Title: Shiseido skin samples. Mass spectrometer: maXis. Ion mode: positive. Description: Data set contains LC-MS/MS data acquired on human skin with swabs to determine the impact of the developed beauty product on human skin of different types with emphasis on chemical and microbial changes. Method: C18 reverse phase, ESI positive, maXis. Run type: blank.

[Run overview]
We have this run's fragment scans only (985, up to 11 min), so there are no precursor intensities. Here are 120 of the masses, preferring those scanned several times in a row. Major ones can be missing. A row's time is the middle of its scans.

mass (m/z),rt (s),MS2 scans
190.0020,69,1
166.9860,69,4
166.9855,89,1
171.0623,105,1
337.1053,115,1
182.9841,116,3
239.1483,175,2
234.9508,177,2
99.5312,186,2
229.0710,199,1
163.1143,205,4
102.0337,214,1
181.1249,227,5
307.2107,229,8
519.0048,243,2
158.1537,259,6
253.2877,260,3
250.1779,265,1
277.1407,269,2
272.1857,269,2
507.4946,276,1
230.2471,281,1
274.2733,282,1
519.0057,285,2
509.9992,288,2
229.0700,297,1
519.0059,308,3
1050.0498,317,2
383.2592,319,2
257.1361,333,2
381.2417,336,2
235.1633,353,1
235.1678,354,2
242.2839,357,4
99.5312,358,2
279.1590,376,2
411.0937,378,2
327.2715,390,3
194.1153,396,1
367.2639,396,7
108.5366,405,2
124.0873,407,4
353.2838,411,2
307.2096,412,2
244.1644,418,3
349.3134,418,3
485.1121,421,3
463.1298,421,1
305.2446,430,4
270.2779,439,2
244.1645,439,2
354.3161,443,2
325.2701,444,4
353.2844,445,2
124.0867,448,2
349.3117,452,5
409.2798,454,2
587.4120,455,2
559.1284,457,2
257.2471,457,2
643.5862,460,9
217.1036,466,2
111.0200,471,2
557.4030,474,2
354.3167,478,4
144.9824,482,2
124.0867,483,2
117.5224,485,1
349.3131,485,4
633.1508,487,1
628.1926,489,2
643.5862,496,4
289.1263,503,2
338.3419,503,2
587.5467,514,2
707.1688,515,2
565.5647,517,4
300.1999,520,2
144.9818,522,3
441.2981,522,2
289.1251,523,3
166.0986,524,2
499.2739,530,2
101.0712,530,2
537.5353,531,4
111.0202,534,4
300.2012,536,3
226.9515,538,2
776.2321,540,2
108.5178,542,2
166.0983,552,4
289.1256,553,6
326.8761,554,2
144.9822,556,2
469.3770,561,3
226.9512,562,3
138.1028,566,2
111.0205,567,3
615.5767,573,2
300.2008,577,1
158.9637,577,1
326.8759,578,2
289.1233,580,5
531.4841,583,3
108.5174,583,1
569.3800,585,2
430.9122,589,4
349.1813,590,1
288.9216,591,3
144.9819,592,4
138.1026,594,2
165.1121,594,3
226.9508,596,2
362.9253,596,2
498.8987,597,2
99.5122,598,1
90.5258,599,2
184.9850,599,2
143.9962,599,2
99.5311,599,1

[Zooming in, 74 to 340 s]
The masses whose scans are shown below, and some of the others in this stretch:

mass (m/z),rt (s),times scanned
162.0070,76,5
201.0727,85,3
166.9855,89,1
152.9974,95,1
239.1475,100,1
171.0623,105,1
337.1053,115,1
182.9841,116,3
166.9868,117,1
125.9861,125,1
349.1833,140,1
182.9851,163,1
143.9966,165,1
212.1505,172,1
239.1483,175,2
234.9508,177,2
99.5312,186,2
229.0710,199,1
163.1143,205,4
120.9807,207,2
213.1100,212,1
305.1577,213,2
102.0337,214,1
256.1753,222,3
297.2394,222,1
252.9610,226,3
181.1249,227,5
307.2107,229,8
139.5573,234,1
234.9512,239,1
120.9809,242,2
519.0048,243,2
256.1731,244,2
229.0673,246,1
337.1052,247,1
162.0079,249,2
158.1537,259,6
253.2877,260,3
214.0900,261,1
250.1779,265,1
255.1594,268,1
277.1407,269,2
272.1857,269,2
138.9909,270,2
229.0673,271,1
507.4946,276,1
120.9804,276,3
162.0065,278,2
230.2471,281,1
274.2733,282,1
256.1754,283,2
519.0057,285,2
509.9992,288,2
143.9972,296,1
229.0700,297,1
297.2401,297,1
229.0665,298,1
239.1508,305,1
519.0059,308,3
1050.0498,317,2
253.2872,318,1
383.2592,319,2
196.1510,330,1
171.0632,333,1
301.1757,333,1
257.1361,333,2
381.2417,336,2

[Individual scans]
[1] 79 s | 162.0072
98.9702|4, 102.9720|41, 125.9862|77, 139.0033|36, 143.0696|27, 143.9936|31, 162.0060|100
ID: Reads as calcium adduct ion (CaC4H7N2ONa+). Estimated probability 0.81.

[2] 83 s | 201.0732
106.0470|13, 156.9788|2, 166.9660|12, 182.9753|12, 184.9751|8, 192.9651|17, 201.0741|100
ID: Likely inorganic or metal-containing ion. A better scan would help confirm this. Estimated probability 0.78.

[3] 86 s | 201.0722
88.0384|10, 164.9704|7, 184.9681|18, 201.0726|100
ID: Likely inorganic or metal-containing ion. A better scan would help confirm this. Estimated probability 0.78.

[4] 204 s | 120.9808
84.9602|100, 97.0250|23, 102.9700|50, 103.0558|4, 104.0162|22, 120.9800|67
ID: Likely inorganic or metal-containing ion. A better scan would help confirm this. Estimated probability 0.73.

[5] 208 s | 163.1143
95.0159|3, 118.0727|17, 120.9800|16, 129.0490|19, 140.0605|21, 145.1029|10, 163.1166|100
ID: Ion formula probably C8H19OS+. Another ion of the same compound would help confirm this.

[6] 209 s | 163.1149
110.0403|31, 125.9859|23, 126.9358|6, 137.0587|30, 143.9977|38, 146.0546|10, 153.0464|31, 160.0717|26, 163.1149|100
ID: Ion formula probably C8H19OS+. Another ion of the same compound would help confirm this. Some main peaks are unassigned, so the spectrum may be mixed.

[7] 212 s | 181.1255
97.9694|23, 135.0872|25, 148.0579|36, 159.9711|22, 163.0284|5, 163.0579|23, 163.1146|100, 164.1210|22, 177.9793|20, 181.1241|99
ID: Ion formula probably C8H21O2S+. A better scan would help confirm this.

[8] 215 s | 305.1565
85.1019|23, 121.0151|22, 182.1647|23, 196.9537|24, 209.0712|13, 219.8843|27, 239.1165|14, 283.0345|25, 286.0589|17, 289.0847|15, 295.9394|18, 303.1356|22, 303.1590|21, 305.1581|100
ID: Fragments with one fitting formula: 85.1019 C6H13+.

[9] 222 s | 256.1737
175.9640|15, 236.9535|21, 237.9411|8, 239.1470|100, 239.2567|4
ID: Ion formula probably C14H26NOS+. Estimated probability 0.66.
Peak assignments:
- 239.1470 = C14H23OS+ (loss of NH3)
Possible structures for C14H25NOS [M+H]+ (probability):
- 0.10 2-[2-(1-adamantyl)-2-aminoethyl]sulfanylethanol, NC(CSCCO)C12CC3CC(CC(C3)C1)C2
- 0.90 something else

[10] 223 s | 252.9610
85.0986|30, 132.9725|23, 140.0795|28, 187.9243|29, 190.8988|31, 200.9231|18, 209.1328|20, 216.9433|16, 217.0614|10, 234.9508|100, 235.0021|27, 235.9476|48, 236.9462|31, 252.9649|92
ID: Likely inorganic or metal-containing ion. A better scan would help confirm this. Estimated probability 0.76.

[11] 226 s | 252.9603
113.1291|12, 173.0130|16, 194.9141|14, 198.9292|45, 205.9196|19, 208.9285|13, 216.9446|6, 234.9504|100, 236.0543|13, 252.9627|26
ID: Likely inorganic or metal-containing ion. Estimated probability 0.80.

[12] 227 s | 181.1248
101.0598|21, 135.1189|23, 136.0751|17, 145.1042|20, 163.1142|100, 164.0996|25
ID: Neutral losses: NH3 to 164.0996, H2O to 163.1142, 2 H2O to 145.1042, CH2O2 to 135.1189. Fragments with one fitting formula: 135.1189 C10H15+.

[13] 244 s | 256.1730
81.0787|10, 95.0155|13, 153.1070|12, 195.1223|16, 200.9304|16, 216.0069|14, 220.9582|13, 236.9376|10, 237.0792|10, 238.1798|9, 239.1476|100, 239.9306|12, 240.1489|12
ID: Formula candidates: C14H26NOS+, score 0.10. Neutral losses: NH3 to 239.1476.

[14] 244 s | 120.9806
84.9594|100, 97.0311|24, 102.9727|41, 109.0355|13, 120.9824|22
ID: Likely inorganic or metal-containing ion. A better scan would help confirm this. Estimated probability 0.76.

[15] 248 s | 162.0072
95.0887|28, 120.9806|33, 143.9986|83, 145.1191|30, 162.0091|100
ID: Likely inorganic or metal-containing ion. A better scan would help confirm this. Estimated probability 0.76.

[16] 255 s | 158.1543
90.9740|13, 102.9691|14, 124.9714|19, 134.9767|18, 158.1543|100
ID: Ion formula probably C9H20NO+. A better scan would help confirm this.

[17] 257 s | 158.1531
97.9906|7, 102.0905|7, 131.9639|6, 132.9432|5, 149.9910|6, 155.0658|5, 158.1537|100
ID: Ion formula probably C9H20NO+. A better scan would help confirm this.

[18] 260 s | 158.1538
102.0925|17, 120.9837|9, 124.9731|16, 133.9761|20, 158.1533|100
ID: Likely formula C9H19NO ([M+H]+, ion C9H20NO+).

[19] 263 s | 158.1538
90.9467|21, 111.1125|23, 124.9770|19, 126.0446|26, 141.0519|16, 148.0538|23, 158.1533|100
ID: Ion formula probably C9H20NO+. A better scan would help confirm this.

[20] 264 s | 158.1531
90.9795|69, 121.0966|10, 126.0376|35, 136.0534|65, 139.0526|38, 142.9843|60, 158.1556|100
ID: Ion formula probably C9H20NO+. A better scan would help confirm this.

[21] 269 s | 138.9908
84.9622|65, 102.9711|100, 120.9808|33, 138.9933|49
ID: Reads as calcium adduct ion (CaCH7O5+). Estimated probability 0.79.

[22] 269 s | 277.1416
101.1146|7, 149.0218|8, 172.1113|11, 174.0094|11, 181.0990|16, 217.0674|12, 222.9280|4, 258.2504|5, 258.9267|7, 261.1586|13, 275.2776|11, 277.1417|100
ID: Ion formula C14H22NaO4+; adduct and structure open. Another ion of the same compound would help confirm this.

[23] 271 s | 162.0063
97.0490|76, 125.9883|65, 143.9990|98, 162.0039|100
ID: Likely inorganic or metal-containing ion. A better scan would help confirm this. Estimated probability 0.75.

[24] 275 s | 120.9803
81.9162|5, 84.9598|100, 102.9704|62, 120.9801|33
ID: Likely inorganic or metal-containing ion. A better scan would help confirm this. Estimated probability 0.76.

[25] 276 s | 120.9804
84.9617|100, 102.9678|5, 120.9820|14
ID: Likely inorganic or metal-containing ion. A better scan would help confirm this. Estimated probability 0.78.

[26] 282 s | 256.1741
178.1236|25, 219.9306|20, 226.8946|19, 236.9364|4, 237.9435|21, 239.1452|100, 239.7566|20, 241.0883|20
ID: Formula candidates: C14H26NOS+, score 0.60. The first would be C14H25NOS as [M+H]+. If C14H26NOS+: assigned product ions: 239.1452 C14H23OS+, 178.1236 C11H16NO+.

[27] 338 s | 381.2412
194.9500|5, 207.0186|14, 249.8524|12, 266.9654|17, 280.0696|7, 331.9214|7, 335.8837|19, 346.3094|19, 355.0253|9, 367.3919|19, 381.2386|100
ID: Ion formula probably C23H34NaO3+. Another ion of the same compound would help confirm this.

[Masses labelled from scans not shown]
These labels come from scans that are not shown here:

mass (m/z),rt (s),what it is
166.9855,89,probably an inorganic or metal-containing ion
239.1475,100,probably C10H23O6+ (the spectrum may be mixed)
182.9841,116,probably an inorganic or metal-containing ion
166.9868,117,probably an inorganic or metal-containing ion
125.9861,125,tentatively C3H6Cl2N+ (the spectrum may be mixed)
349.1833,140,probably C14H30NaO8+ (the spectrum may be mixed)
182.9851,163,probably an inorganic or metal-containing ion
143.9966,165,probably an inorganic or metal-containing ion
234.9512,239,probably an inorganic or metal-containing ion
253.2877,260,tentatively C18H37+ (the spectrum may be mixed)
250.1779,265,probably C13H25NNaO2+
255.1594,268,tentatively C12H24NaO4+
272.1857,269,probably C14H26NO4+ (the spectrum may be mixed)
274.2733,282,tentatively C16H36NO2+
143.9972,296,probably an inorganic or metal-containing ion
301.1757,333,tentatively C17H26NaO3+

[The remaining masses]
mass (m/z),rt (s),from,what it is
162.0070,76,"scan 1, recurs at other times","probably a calcium adduct ion (perhaps background, or a peak's tail)"
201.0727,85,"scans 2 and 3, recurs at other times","probably an inorganic or metal-containing ion (perhaps background, or a peak's tail)"
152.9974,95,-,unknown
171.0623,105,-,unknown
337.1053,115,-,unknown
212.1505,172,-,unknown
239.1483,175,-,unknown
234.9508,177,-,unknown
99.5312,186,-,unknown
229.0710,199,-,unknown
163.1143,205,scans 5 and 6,tentatively C8H19OS+
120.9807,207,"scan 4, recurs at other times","probably an inorganic or metal-containing ion (perhaps background, or a peak's tail)"
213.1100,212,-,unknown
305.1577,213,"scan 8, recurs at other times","unknown (perhaps background, or a peak's tail)"
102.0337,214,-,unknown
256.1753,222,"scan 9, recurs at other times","tentatively C14H26NOS+ (perhaps background, or a peak's tail)"
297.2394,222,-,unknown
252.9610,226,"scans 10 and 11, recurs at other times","probably an inorganic or metal-containing ion (perhaps background, or a peak's tail)"
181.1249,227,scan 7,tentatively C8H21O2S+
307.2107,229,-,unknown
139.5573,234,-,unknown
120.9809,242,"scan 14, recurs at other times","probably an inorganic or metal-containing ion (perhaps background, or a peak's tail)"
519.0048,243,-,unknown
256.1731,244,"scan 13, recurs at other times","unknown (perhaps background, or a peak's tail)"
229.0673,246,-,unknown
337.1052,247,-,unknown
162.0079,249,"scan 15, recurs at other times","probably an inorganic or metal-containing ion (perhaps background, or a peak's tail)"
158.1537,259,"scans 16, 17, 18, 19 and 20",probably C9H19NO [M+H]+
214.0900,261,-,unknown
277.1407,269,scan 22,probably C14H22NaO4+
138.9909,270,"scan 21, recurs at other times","probably a calcium adduct ion (perhaps background, or a peak's tail)"
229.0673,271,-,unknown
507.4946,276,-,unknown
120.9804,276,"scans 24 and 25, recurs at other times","probably an inorganic or metal-containing ion (perhaps background, or a peak's tail)"
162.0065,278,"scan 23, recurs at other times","probably an inorganic or metal-containing ion (perhaps background, or a peak's tail)"
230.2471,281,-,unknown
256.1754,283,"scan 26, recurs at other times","unknown (perhaps background, or a peak's tail)"
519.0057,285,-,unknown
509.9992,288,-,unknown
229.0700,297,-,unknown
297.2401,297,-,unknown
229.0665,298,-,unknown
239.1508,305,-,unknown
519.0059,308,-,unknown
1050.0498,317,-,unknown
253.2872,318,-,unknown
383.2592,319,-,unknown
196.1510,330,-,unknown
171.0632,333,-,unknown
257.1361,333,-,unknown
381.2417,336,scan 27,tentatively C23H34NaO3+